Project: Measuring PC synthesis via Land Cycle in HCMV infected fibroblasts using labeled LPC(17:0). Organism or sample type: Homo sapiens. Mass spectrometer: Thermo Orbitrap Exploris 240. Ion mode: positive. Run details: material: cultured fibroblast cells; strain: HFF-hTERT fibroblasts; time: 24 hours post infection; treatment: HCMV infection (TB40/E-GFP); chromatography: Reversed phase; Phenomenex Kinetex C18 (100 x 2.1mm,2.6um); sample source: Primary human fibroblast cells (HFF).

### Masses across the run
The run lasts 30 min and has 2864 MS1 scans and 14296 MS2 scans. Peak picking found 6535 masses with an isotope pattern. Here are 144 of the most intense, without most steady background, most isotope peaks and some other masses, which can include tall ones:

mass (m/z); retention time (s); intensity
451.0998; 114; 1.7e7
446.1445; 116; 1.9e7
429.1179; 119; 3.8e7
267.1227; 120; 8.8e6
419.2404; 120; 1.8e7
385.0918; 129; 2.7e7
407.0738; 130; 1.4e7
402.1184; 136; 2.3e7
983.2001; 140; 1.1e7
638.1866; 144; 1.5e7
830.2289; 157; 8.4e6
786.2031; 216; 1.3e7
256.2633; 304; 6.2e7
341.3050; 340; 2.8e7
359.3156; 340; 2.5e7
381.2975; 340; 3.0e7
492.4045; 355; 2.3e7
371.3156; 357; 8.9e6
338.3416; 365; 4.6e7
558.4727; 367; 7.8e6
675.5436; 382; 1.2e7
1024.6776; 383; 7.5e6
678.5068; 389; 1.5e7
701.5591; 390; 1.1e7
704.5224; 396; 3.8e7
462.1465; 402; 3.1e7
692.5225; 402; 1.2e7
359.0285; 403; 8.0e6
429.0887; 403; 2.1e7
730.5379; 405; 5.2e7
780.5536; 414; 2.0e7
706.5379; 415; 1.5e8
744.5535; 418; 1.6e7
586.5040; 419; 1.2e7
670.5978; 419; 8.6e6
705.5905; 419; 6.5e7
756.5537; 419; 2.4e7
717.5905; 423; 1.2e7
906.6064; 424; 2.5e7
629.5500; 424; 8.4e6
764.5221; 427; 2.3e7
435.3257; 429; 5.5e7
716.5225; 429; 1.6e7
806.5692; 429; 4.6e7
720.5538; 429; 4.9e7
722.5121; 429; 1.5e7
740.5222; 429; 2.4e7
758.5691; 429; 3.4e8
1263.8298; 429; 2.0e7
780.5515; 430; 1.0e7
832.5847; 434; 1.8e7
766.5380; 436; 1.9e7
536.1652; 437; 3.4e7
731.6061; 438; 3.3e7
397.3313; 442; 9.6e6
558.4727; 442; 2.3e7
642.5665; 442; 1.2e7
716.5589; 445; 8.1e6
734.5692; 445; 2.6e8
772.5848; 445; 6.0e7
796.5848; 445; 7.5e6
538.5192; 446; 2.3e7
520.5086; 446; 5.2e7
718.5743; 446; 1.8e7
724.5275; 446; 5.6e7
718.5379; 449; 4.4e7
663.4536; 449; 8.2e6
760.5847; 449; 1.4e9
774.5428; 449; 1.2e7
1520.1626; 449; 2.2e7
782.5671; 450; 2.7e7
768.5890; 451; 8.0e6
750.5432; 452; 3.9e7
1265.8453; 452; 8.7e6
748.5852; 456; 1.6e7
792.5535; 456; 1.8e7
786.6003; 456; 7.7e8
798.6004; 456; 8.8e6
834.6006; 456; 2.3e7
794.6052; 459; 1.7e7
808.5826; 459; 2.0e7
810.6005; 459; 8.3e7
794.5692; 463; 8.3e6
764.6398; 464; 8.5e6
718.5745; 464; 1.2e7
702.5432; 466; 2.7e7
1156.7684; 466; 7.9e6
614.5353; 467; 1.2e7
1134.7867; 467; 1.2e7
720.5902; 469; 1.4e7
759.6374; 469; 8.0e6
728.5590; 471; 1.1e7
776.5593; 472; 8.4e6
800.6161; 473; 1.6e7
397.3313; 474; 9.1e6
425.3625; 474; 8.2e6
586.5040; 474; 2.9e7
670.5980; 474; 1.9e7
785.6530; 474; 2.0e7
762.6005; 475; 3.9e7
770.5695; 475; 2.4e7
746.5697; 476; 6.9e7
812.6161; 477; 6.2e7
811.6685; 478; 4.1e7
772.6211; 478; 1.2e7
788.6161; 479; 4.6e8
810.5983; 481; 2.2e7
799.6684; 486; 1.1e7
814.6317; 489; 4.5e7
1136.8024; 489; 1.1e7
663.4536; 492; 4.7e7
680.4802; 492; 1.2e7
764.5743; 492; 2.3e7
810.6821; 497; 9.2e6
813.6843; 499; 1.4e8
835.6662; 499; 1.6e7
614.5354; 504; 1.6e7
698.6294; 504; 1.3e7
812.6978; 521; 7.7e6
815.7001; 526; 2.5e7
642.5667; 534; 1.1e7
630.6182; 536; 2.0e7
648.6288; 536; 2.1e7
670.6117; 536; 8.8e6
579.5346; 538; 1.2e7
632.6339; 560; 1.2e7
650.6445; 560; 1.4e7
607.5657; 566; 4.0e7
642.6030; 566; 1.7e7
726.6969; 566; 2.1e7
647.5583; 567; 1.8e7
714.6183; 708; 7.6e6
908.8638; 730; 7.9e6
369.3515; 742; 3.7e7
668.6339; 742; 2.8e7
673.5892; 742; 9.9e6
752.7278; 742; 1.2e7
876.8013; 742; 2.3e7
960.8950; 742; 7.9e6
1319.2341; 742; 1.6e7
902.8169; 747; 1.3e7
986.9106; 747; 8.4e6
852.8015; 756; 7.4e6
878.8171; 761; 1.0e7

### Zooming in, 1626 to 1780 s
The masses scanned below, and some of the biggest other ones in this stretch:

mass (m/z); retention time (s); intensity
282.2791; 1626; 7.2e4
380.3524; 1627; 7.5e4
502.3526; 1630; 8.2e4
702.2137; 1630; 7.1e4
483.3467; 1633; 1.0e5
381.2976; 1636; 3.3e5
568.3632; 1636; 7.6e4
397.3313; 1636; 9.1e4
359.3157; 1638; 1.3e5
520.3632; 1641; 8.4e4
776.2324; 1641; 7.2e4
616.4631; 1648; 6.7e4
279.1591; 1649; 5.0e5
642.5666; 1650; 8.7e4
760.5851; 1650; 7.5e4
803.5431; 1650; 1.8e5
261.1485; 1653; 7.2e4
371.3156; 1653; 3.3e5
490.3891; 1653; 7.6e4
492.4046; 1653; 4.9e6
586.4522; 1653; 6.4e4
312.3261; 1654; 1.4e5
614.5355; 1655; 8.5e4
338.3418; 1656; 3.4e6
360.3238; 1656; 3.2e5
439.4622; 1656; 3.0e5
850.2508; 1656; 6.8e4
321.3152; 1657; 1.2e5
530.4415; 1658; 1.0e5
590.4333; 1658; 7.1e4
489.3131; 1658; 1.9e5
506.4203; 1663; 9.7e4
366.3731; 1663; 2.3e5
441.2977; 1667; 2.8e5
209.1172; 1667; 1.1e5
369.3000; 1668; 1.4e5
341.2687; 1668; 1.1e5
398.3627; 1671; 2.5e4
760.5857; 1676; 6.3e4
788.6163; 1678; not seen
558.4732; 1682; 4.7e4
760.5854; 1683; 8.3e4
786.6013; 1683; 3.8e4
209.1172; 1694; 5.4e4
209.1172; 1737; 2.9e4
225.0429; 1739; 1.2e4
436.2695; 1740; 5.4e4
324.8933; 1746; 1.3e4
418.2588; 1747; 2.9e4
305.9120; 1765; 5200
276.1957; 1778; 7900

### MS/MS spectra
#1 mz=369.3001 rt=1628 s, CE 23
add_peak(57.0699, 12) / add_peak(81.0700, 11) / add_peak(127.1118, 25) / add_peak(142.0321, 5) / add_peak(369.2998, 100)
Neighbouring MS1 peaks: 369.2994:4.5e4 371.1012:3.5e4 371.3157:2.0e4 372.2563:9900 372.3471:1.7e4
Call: The ion is C22H41O4+. Confidence 0.92.
Peak assignments: 369.2998 = precursor; 127.1118 = C8H15O+; 81.0700 = C6H9+; 57.0699 = C4H9+
Structure candidates for C22H40O4 [M+H]+, most likely first: (3-octanoyloxycyclohexyl) octanoate, CCCCCCCC(=O)OC1CCCC(OC(=O)CCCCCCC)C1, p=24%; [2-(2-ethylhexanoyloxy)cyclohexyl] 2-ethylhexanoate, CCCCC(CC)C(=O)OC1CCCCC1OC(=O)C(CC)CCCC, p=7%; [2-(2-propylpentanoyloxy)cyclohexyl] 2-propylpentanoate, CCCC(CCC)C(=O)OC1CCCCC1OC(=O)C(CCC)CCC, p=7%; [2-(2-methylheptanoyloxy)cyclohexyl] 2-methylheptanoate, CCCCCC(C)C(=O)OC1CCCCC1OC(=O)C(C)CCCCC, p=7%; (4-octanoyloxycyclohexyl) octanoate, CCCCCCCC(=O)OC1CCC(OC(=O)CCCCCCC)CC1, p=6%; not listed, p=49%

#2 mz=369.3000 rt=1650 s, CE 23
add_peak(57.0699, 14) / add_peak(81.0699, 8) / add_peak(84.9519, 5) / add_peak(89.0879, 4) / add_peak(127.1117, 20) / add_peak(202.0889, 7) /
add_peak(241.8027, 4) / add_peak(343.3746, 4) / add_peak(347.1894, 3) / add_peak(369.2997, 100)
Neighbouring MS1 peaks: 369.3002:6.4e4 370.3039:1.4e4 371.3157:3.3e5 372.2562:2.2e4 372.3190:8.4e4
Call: The ion is C22H41O4+. Confidence 0.95.
Peak assignments: 369.2997 = precursor; 127.1117 = C8H15O+; 81.0699 = C6H9+; 57.0699 = C4H9+
Structure candidates for C22H40O4 [M+H]+, most likely first: [2-(2-propylpentanoyloxy)cyclohexyl] 2-propylpentanoate, CCCC(CCC)C(=O)OC1CCCCC1OC(=O)C(CCC)CCC, p=14%; (4-octanoyloxycyclohexyl) octanoate, CCCCCCCC(=O)OC1CCC(OC(=O)CCCCCCC)CC1, p=10%; [2-(2-ethylhexanoyloxy)cyclohexyl] 2-ethylhexanoate, CCCCC(CC)C(=O)OC1CCCCC1OC(=O)C(CC)CCCC, p=8%; [3-(2-methylheptanoyloxy)cyclohexyl] 2-methylheptanoate, CCCCCC(C)C(=O)OC1CCCC(OC(=O)C(C)CCCCC)C1, p=6%; [2-(2-methylheptanoyloxy)cyclohexyl] 2-methylheptanoate, CCCCCC(C)C(=O)OC1CCCCC1OC(=O)C(C)CCCCC, p=6%; not listed, p=56%

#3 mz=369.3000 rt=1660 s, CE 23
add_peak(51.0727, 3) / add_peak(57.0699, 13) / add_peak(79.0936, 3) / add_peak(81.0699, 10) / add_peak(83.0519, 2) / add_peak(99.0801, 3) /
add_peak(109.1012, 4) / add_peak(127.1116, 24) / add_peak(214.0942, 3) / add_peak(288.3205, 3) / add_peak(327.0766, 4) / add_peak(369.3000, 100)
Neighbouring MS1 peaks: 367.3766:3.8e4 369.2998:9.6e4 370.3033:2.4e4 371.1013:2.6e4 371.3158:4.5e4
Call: The ion is C22H41O4+. May be an in-source fragment. Confidence 1.00.
Peak assignments: 369.3000 = precursor; 127.1116 = C8H15O+; 109.1012 = C8H13+; 99.0801 = C6H11O+; 81.0699 = C6H9+; 57.0699 = C4H9+

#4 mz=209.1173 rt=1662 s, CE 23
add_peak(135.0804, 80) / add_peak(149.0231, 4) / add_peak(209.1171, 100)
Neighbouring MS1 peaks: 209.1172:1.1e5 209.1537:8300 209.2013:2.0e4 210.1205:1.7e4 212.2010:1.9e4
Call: The ion is C12H17O3+. Confidence 0.98.
Peak assignments: 209.1171 = precursor; 135.0804 = C9H11O+ loss of C3H6O2

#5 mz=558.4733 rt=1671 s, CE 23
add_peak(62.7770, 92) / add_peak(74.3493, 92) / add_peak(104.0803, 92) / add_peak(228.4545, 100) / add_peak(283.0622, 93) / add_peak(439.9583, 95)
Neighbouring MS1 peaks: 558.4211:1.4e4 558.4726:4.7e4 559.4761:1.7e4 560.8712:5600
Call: Tentative composition C32H64NO6+. This scan alone may not settle the call. Much of the strong signal is not assigned to this ion.

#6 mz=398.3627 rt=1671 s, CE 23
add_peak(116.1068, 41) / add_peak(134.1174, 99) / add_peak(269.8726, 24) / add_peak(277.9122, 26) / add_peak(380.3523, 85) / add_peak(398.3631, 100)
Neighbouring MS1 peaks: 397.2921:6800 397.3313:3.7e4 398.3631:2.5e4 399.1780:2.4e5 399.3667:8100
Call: The ion is C24H48NO3+. Confidence 0.99.
Peak assignments: 398.3631 = precursor; 380.3523 = C24H46NO2+ loss of H2O; 134.1174 = C6H16NO2+; 116.1068 = C6H14NO+

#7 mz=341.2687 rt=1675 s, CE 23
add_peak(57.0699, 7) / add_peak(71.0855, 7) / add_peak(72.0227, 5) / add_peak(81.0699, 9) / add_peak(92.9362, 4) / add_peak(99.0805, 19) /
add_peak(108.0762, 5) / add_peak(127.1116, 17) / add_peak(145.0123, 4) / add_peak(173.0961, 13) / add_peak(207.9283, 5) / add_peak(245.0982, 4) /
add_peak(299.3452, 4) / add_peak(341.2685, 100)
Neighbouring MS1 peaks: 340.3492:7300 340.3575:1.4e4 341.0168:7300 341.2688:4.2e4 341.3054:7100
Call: The ion is C20H37O4+. Confidence 0.98.
Peak assignments: 341.2685 = precursor; 173.0961 = C12H13O+; 127.1116 = C8H15O+; 99.0805 = C6H11O+; 81.0699 = C6H9+; 71.0855 = C5H11+; 57.0699 = C4H9+

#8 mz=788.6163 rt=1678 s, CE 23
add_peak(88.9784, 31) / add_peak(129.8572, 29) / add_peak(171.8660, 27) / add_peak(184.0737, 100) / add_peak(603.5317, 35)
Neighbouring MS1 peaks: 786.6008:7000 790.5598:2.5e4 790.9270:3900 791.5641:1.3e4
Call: PC 36:1, C44H86NO8P, [M+H]+; phosphatidylcholine by its class-specific fragments.
Peak assignments: 184.0737 = C5H15NO4P+

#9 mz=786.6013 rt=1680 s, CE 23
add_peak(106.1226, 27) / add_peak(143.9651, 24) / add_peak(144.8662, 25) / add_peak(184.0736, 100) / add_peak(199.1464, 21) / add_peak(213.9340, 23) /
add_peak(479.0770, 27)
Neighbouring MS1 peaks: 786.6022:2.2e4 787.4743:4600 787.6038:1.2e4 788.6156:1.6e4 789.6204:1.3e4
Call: Lipid: PC 36:2 (C44H84NO8P, [M+H]+). Only the total of carbons and double bonds is known.
Peak assignments: 184.0736 = C5H15NO4P+

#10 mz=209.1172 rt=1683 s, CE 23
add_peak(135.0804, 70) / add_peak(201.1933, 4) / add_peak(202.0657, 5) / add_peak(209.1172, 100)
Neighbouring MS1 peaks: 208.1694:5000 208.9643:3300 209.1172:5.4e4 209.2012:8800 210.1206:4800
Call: The ion is C12H17O3+. Confidence 0.98.
Peak assignments: 209.1172 = precursor; 135.0804 = C9H11O+ loss of C3H6O2

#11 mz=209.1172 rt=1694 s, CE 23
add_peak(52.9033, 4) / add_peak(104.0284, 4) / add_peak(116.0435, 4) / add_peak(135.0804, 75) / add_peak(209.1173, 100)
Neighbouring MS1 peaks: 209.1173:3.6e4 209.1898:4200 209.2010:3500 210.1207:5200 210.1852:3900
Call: The ion is C12H17O3+. Confidence 0.98.
Peak assignments: 209.1173 = precursor; 135.0804 = C9H11O+ loss of C3H6O2

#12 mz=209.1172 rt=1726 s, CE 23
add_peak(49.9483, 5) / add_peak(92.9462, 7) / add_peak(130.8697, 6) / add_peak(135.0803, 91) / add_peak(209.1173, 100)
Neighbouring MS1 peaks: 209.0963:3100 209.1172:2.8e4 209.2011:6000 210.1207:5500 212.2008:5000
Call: The ion is C12H17O3+. Confidence 0.98.
Peak assignments: 209.1173 = precursor; 135.0803 = C9H11O+ loss of C3H6O2

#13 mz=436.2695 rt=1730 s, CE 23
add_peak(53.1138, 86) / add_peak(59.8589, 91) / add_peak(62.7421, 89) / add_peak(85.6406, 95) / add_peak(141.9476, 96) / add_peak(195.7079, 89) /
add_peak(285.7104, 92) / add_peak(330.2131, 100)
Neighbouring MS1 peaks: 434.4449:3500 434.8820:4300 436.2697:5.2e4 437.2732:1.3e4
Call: Tentative composition C24H38NO6+. Much of the strong signal is not assigned to this ion.

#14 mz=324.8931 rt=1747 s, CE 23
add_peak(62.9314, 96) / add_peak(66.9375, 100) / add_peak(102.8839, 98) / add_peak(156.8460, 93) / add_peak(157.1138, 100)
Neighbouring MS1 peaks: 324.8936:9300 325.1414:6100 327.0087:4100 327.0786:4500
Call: Likely inorganic or metal-containing ion. Confidence 0.65.

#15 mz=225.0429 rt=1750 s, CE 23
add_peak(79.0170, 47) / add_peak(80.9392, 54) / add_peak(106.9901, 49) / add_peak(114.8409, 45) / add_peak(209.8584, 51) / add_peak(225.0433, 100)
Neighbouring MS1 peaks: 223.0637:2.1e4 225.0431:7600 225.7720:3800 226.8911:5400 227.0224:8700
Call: Likely inorganic or metal-containing ion. Confidence 0.65.

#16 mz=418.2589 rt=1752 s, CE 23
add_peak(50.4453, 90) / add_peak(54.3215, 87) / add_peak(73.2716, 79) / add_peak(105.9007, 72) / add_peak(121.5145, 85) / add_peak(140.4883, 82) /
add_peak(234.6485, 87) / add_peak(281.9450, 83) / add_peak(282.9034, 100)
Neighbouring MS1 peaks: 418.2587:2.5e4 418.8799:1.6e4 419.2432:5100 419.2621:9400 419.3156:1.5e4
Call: Tentative composition C24H36NO5+. Much of the strong signal is not assigned to this ion.

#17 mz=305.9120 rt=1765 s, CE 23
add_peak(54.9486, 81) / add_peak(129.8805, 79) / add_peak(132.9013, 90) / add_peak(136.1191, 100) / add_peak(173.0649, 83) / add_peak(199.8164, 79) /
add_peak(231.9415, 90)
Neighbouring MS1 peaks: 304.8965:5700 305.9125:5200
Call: Likely inorganic or metal-containing ion. Confidence 0.65.

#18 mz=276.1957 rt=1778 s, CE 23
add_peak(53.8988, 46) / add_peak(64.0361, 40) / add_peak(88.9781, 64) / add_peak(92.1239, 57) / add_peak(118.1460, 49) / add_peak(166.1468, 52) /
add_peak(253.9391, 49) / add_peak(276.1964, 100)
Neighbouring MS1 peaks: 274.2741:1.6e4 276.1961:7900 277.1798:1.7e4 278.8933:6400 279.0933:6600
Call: Tentative composition C17H26NO2+. Much of the strong signal is not assigned to this ion.

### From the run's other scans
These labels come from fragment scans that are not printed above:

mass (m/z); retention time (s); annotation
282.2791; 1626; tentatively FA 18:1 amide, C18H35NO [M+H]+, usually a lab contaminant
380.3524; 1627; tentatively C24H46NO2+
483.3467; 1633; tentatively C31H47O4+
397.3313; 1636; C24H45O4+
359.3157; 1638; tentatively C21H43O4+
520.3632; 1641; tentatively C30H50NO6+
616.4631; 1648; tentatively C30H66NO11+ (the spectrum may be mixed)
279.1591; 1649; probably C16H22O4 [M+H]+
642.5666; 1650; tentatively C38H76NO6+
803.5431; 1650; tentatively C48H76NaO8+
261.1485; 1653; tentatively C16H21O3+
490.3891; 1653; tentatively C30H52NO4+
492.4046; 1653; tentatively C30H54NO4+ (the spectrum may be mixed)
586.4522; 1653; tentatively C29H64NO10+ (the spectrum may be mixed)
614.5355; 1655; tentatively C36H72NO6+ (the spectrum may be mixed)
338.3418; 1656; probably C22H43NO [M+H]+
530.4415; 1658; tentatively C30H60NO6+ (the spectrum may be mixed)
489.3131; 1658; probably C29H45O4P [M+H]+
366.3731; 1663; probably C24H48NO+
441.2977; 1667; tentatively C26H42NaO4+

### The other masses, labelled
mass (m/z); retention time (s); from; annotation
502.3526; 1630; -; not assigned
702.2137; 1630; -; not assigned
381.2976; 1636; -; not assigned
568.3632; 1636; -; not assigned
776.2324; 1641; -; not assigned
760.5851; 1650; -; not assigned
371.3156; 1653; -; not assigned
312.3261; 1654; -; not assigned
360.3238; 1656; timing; probably [M+Na]+ of the molecule that gives 338.3418 (C22H43NO)
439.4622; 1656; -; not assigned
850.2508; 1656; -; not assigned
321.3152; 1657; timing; probably [M+H-NH3]+ of the molecule that gives 338.3418 (C22H43NO)
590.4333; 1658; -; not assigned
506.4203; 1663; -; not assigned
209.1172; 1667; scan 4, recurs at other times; C12H17O3+ (perhaps background, or a peak's tail)
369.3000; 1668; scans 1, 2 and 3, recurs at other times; C22H41O4+ (perhaps background, or a peak's tail)
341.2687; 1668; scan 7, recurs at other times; C20H37O4+ (perhaps background, or a peak's tail)
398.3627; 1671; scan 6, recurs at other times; C24H48NO3+ (perhaps background, or a peak's tail)
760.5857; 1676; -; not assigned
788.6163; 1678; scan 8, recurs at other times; PC 36:1, C44H86NO8P [M+H]+ (not in the survey scan, so doubtful) (perhaps background, or a peak's tail)
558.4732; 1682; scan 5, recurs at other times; tentatively C32H64NO6+ (the spectrum may be mixed) (perhaps background, or a peak's tail)
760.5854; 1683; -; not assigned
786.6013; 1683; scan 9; PC 36:2, C44H84NO8P [M+H]+
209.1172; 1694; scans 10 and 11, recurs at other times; C12H17O3+ (perhaps background, or a peak's tail)
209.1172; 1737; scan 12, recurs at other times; C12H17O3+ (perhaps background, or a peak's tail)
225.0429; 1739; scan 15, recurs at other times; probably an inorganic or metal-containing ion (perhaps background, or a peak's tail)
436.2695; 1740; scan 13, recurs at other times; tentatively C24H38NO6+ (the spectrum may be mixed) (perhaps background, or a peak's tail)
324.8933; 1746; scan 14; probably an inorganic or metal-containing ion
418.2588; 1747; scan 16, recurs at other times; tentatively C24H36NO5+ (the spectrum may be mixed) (perhaps background, or a peak's tail)
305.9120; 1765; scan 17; probably an inorganic or metal-containing ion
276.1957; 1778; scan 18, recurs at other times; tentatively C17H26NO2+ (the spectrum may be mixed) (perhaps background, or a peak's tail)

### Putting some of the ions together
- At 1656 s, 3 masses probably come from one molecule, C22H43NO: 338.3418 [M+H]+, 360.3238 [M+Na]+ and 321.3152 [M+H-NH3]+.